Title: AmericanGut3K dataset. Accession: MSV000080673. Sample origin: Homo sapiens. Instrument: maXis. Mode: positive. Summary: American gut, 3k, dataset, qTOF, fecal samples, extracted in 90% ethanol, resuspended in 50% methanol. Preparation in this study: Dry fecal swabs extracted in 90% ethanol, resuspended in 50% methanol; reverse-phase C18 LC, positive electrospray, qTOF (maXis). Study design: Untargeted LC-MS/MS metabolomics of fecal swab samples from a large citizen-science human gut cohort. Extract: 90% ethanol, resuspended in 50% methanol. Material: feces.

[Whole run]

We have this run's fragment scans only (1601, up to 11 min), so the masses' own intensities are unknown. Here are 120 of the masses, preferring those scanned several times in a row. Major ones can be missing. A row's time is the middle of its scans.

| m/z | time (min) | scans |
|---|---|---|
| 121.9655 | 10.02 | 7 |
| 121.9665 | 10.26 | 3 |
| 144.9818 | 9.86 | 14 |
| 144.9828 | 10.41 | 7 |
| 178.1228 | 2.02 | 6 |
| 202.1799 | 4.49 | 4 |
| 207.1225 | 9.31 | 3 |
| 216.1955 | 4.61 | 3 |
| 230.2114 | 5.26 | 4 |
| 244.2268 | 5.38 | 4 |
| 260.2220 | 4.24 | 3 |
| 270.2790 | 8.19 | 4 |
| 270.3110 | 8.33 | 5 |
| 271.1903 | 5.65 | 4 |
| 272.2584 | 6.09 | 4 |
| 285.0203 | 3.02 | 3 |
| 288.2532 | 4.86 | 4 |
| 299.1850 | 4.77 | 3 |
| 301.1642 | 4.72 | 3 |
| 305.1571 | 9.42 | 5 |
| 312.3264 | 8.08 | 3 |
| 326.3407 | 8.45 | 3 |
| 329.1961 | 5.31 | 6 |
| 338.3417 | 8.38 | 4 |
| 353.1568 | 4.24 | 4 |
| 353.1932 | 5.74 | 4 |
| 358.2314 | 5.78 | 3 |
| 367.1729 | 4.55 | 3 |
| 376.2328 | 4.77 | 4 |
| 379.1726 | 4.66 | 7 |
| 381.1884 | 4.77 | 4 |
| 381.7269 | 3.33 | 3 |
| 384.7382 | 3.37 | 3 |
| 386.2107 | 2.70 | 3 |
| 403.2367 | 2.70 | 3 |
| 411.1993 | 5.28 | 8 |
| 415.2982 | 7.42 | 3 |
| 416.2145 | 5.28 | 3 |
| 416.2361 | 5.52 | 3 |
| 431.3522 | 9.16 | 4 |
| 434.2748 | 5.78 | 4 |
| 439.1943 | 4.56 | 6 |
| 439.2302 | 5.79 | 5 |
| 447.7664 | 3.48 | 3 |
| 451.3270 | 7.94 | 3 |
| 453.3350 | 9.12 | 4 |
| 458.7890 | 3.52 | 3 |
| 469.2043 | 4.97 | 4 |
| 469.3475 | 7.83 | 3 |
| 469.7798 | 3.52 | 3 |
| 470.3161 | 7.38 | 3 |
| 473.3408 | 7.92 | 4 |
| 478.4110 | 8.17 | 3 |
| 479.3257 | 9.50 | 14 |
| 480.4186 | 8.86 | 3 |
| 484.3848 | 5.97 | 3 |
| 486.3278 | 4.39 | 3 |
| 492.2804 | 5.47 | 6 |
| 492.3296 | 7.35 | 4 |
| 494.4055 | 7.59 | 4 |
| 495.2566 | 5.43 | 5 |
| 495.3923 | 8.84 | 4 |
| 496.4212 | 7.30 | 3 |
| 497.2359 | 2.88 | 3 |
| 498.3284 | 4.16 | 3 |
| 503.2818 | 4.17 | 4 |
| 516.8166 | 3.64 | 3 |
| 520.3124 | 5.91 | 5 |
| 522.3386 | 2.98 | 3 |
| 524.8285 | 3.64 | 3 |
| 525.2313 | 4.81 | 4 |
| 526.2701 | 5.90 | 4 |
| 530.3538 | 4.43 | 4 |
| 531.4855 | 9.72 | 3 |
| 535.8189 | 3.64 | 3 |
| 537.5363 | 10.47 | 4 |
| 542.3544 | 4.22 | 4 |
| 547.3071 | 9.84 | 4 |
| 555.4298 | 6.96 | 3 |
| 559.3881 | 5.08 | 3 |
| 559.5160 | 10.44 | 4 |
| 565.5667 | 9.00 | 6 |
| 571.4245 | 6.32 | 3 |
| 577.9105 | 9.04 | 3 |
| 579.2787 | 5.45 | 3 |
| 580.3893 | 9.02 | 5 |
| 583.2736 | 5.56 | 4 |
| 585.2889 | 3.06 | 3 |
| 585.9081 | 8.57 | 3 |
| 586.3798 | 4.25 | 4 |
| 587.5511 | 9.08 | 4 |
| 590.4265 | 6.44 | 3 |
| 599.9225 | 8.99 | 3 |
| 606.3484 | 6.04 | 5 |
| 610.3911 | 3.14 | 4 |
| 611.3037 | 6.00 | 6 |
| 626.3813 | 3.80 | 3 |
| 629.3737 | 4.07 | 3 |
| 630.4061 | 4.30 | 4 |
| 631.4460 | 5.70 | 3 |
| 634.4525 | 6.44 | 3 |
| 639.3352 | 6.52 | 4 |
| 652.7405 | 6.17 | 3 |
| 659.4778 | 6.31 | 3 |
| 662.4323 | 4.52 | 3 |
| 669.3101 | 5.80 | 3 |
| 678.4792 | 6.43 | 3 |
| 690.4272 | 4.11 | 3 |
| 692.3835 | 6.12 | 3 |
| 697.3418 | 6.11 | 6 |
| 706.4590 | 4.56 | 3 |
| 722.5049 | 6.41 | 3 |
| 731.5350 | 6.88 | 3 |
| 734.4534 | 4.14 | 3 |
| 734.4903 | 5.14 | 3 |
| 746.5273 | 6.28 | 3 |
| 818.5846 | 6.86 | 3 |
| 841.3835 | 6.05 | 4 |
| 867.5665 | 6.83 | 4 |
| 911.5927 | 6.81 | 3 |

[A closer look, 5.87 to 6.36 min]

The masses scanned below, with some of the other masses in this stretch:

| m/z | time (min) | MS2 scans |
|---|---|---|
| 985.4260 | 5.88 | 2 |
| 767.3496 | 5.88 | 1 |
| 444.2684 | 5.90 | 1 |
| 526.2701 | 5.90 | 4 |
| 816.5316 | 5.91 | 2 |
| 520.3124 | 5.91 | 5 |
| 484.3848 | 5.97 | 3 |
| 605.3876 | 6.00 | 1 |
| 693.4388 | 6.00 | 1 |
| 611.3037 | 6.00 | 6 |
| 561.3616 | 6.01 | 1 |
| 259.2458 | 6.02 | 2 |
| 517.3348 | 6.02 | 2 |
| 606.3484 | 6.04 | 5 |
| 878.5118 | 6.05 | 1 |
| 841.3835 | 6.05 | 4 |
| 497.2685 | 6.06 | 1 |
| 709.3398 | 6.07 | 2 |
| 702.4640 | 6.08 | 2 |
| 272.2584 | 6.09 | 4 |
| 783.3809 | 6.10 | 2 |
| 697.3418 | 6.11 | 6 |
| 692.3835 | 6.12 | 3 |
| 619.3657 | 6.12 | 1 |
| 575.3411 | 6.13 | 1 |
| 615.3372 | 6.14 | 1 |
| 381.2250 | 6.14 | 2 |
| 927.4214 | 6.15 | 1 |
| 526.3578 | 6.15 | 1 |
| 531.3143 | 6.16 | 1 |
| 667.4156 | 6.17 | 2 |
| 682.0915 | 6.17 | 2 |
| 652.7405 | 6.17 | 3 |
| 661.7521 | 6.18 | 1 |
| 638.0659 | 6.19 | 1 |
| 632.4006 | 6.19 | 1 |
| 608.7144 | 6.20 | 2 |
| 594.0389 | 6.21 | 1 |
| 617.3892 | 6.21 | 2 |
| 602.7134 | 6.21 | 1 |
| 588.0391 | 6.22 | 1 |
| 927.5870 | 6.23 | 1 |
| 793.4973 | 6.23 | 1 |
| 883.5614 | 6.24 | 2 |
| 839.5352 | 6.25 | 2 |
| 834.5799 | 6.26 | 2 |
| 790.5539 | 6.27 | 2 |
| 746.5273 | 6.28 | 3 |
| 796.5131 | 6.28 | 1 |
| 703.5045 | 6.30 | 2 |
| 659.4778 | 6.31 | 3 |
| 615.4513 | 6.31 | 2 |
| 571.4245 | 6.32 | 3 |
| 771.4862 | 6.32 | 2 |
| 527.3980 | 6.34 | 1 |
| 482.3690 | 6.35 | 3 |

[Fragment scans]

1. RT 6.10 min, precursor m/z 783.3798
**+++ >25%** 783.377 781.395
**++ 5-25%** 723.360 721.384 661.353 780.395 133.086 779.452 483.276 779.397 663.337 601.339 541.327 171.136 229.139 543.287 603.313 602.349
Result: Mass differences fit C2H4O2 to 723.360, C6H12O6 to 603.313.

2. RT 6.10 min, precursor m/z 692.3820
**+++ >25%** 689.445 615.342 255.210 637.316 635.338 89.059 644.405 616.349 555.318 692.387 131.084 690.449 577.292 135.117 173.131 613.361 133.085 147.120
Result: Ion formula probably C33H58NO14+. This scan alone may not settle the call.

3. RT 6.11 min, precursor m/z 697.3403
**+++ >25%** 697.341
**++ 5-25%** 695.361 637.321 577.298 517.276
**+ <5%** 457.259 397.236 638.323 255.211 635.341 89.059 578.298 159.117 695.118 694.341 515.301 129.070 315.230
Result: Ion formula probably C33H54NaO14+. This scan alone may not settle the call. (p = 0.79).
Peak formulas, by exact mass: 89.059 = C4H9O2+; 129.070 = C10H9+; 159.117 = C12H15+; 255.211 = C19H27+; 397.236 = C23H34NaO4+; 515.301 = C30H43O7+; 517.276 = C27H42NaO8+; 635.341 = C32H52NaO11+; 697.341 = C33H54NaO14+ precursor

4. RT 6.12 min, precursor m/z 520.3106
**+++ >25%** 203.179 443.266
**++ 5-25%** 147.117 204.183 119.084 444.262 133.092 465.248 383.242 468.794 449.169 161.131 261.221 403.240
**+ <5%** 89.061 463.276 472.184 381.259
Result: The ion is C25H46NO10+. This scan alone may not settle the call. (p = 0.92).
Peak formulas, by exact mass: 147.117 = C11H15+; 161.131 = C12H17+; 203.179 = C15H23+; 261.221 = C18H29O+; 383.242 = C21H35O6+; 443.266 = C23H39O8+

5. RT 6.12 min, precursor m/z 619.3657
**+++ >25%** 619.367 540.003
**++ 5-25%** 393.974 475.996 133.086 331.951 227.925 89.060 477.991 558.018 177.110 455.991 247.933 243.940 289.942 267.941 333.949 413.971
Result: Low-mass fragments fit 89.060 C4H9O2+. Often a marker: 89.060 (polyethylene glycol unit); isomers are possible.

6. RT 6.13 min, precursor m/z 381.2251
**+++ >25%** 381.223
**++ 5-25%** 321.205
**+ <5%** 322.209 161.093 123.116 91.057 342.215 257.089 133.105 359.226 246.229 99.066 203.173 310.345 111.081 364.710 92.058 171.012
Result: Ion formula probably C19H34NaO6+. This scan alone may not settle the call. (p = 0.81).
Peak formulas, by exact mass: 123.116 = C9H15+; 161.093 = C9H14NaO+; 381.223 = C19H34NaO6+ precursor

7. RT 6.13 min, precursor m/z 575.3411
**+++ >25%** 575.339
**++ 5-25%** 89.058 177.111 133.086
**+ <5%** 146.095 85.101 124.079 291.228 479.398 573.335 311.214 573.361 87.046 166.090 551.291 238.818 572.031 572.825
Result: Ion formula probably C29H51O11+. This scan alone may not settle the call.

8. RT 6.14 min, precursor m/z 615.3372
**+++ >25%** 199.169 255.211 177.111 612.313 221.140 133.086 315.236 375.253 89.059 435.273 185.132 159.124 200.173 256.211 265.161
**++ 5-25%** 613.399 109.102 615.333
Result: Ion formula probably C31H51O12+. This scan alone may not settle the call. (p = 0.75).
Peak formulas, by exact mass: 89.059 = C4H9O2+; 109.102 = C8H13+; 185.132 = C14H17+; 199.169 = C12H23O2+; 255.211 = C19H27+; 375.253 = C23H35O4+; 435.273 = C25H39O6+; 615.333 = C31H51O12+ precursor

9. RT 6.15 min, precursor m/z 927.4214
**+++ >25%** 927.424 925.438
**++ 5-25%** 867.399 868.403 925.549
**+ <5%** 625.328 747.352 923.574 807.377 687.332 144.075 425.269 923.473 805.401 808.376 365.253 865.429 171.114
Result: Mass differences fit C2H4O2 to 867.399.

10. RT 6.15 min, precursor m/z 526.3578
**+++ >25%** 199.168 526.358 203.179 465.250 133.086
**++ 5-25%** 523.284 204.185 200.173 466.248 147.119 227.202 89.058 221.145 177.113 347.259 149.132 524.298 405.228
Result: Ion formula probably C25H52NO10+. (p = 0.69).
Ranked candidates for C25H48O10 [M+NH4]+: CCCCCCCCCC(=O)OCCOCCOCCOCCOCCOCCOCC(=O)OC (0.36); CCCCCCCCCC(=O)OCCOCCOCCOCCOCCOCCOCCC(=O)O (0.20); other (0.44)
Peak formulas, by exact mass: 149.132 = C11H17+; 199.168 = C12H23O2+; 203.179 = C15H23+; 347.259 = C22H35O3+; 526.358 = C25H52NO10+ precursor

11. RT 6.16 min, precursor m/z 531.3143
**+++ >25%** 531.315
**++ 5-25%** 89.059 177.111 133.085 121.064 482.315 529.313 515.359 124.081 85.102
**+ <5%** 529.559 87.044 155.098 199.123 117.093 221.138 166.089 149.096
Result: Low-mass fragments fit 149.096 C10H13O+, 89.059 C4H9O2+, 87.044 C4H7O2+, 85.102 C6H13+. Often a marker: 89.059 (polyethylene glycol unit); isomers are possible.

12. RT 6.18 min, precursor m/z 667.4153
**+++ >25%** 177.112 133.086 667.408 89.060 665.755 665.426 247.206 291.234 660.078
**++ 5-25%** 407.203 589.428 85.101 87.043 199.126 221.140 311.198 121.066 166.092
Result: Low-mass fragments fit 89.060 C4H9O2+, 87.043 C4H7O2+, 85.101 C6H13+. Often a marker: 89.060 (polyethylene glycol unit); isomers are possible.

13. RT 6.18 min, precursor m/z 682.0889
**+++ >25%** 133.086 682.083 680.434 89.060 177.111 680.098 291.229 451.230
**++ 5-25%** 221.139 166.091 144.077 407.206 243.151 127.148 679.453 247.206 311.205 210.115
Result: Low-mass fragments fit 127.148 C9H19+, 89.060 C4H9O2+. Often a marker: 89.060 (polyethylene glycol unit); isomers are possible.

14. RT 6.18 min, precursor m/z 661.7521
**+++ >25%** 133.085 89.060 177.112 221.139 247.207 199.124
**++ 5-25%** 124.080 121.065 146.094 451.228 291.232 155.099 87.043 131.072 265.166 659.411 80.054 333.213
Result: Low-mass fragments fit 121.065 C8H9O+, 89.060 C4H9O2+, 87.043 C4H7O2+. Often a marker: 89.060 (polyethylene glycol unit); isomers are possible.

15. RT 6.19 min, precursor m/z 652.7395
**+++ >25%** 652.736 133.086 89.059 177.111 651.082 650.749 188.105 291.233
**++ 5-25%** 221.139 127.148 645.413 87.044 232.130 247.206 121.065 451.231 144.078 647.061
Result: Low-mass fragments fit 127.148 C9H19+, 121.065 C8H9O+, 89.059 C4H9O2+, 87.044 C4H7O2+. Often a marker: 89.059 (polyethylene glycol unit); isomers are possible.

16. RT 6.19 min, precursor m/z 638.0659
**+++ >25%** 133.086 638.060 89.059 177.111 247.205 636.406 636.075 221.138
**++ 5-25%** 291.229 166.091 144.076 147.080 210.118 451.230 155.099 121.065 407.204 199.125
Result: Low-mass fragments fit 144.076 C5H10N3O2+, 89.059 C4H9O2+. Often a marker: 89.059 (polyethylene glycol unit); isomers are possible.

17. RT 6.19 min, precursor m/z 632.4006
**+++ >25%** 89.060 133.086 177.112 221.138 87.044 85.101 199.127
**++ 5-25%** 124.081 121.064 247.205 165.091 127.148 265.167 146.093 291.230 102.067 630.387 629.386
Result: Low-mass fragments fit 127.148 C9H19+, 89.060 C4H9O2+, 87.044 C4H7O2+, 85.101 C6H13+. Often a marker: 89.060 (polyethylene glycol unit); isomers are possible.

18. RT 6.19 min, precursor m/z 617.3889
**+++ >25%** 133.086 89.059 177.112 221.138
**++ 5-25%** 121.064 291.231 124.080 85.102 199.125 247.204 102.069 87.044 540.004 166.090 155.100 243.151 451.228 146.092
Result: Low-mass fragments fit 146.092 C5H12N3O2+, 89.059 C4H9O2+, 87.044 C4H7O2+, 85.102 C6H13+. Often a marker: 89.059 (polyethylene glycol unit); isomers are possible.

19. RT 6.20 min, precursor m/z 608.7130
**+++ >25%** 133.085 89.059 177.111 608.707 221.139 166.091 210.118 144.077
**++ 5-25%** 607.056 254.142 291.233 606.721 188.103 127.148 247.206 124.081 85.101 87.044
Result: Low-mass fragments fit 127.148 C9H19+, 89.059 C4H9O2+, 87.044 C4H7O2+, 85.101 C6H13+. Often a marker: 89.059 (polyethylene glycol unit); isomers are possible.

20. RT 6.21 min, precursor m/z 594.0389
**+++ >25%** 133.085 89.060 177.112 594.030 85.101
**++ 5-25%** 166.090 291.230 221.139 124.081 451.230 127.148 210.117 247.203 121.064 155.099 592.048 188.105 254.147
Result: Low-mass fragments fit 127.148 C9H19+, 89.060 C4H9O2+, 85.101 C6H13+. Often a marker: 89.060 (polyethylene glycol unit); isomers are possible.

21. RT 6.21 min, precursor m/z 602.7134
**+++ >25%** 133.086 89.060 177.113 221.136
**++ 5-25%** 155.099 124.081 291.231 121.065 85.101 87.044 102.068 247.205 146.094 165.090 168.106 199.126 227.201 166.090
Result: Low-mass fragments fit 89.060 C4H9O2+, 87.044 C4H7O2+, 85.101 C6H13+. Often a marker: 89.060 (polyethylene glycol unit); isomers are possible.

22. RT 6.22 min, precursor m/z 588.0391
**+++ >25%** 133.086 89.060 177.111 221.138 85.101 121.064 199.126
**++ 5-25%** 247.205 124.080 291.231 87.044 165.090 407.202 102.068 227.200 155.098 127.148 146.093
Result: Low-mass fragments fit 127.148 C9H19+, 89.060 C4H9O2+, 87.044 C4H7O2+, 85.101 C6H13+. Often a marker: 89.060 (polyethylene glycol unit); isomers are possible.

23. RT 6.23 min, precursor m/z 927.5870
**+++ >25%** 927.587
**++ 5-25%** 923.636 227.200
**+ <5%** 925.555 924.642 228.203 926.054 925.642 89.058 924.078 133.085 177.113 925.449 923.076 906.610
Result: Ion formula probably C44H88NaO18+. This scan alone may not settle the call.

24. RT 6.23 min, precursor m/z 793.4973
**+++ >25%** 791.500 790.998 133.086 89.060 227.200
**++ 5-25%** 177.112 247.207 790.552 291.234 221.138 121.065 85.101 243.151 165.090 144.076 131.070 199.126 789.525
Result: Low-mass fragments fit 144.076 C5H10N3O2+, 121.065 C8H9O+, 89.060 C4H9O2+, 85.101 C6H13+. Often a marker: 89.060 (polyethylene glycol unit); isomers are possible.

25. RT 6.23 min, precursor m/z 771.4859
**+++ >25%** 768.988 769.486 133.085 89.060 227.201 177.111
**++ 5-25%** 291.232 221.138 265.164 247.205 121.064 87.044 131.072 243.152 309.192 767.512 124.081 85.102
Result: Ion C39H72NaO13+, likely [M+Na]+ of C39H72O13; structure open. This scan alone may not settle the call. (p = 0.73).
Ranked candidates for C39H72O13 [M+Na]+: CCCCCCCCCc1ccc(OCCOCCOCCOCCOCCOCCOCCOCCOCCOCCOCCOCCO)cc1 (0.35); CCCCCCC(C)(C)c1ccc(OCCOCCOCCOCCOCCOCCOCCOCCOCCOCCOCCOCCO)cc1 (0.06); other (0.59)
Peak formulas, by exact mass: 85.102 = C6H13+; 87.044 = C4H7O2+; 89.060 = C4H9O2+; 121.064 = C8H9O+; 221.138 = C10H21O5+; 227.201 = C14H27O2+; 247.205 = C17H27O+; 265.164 = C12H25O6+; 291.232 = C19H31O2+

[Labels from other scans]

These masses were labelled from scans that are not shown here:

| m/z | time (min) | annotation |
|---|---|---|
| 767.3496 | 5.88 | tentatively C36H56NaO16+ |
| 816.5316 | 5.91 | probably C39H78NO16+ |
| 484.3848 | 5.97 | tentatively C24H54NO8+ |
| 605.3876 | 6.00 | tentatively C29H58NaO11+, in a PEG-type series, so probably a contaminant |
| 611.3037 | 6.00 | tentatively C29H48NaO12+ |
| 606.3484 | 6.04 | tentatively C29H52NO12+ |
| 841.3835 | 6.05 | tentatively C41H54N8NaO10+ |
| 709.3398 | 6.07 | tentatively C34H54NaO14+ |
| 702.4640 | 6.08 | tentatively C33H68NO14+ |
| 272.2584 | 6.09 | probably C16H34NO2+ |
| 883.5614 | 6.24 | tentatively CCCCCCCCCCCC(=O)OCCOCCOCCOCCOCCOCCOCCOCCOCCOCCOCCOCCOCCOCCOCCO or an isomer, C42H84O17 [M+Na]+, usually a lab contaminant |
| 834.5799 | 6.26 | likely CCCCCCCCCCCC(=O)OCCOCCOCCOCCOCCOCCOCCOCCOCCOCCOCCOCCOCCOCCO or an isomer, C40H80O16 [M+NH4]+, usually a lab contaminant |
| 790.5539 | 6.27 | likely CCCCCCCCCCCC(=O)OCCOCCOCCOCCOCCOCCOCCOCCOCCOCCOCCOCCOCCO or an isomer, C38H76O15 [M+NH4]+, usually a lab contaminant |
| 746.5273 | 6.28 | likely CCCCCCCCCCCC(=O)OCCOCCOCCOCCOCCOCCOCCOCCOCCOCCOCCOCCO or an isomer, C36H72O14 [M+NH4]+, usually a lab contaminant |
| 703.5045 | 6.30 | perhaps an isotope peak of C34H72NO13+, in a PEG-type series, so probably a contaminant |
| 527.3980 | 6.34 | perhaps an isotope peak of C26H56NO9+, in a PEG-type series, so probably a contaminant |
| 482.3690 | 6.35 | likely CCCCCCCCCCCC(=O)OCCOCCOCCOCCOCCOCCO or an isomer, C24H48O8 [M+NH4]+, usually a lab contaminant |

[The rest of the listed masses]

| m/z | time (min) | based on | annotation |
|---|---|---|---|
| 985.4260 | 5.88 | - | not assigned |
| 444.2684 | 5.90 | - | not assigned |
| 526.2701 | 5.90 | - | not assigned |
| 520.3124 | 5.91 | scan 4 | probably C25H46NO10+ |
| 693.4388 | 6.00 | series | likely a PEG-type polymer or detergent, in a series with steps of C2H4O |
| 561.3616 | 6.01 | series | likely a PEG-type polymer or detergent, in a series with steps of C2H4O |
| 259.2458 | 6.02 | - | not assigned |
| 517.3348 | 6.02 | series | likely a PEG-type polymer or detergent, in a series with steps of C2H4O |
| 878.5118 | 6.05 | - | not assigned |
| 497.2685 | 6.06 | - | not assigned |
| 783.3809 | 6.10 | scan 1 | not assigned |
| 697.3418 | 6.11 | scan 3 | tentatively C33H54NaO14+ |
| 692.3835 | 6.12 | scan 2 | tentatively C33H58NO14+ |
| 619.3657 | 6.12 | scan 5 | not assigned |
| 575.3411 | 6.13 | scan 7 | tentatively C29H51O11+ |
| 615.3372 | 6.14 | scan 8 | tentatively C31H51O12+ |
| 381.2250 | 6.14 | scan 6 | tentatively C19H34NaO6+ |
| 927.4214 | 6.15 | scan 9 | not assigned |
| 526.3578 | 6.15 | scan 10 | tentatively C25H52NO10+ |
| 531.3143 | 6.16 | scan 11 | not assigned |
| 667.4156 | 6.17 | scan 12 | not assigned |
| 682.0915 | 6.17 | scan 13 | not assigned |
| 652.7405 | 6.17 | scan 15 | not assigned |
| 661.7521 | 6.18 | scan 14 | not assigned |
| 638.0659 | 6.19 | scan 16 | not assigned |
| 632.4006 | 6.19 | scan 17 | not assigned |
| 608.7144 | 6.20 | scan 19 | not assigned |
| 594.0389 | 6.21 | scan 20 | not assigned |
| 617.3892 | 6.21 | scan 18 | not assigned |
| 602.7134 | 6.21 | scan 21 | not assigned |
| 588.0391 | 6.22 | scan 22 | not assigned |
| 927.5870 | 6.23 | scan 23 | tentatively C44H88NaO18+ |
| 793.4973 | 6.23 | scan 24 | not assigned |
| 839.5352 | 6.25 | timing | probably [M+Na]+ of the molecule that gives 834.5799 (C40H80O16), usually a lab contaminant |
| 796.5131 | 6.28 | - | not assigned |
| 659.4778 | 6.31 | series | likely a PEG-type polymer or detergent, in a series with steps of C2H4O |
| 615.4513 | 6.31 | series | likely a PEG-type polymer or detergent, in a series with steps of C2H4O |
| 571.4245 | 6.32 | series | likely a PEG-type polymer or detergent, in a series with steps of C2H4O |
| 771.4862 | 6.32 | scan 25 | probably C39H72O13 [M+Na]+ |

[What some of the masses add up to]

- At 6.26 min, 2 masses probably come from one molecule, likely CCCCCCCCCCCC(=O)OCCOCCOCCOCCOCCOCCOCCOCCOCCOCCOCCOCCOCCOCCO or an isomer (C40H80O16), usually a lab contaminant: 834.5799 [M+NH4]+ and 839.5352 [M+Na]+.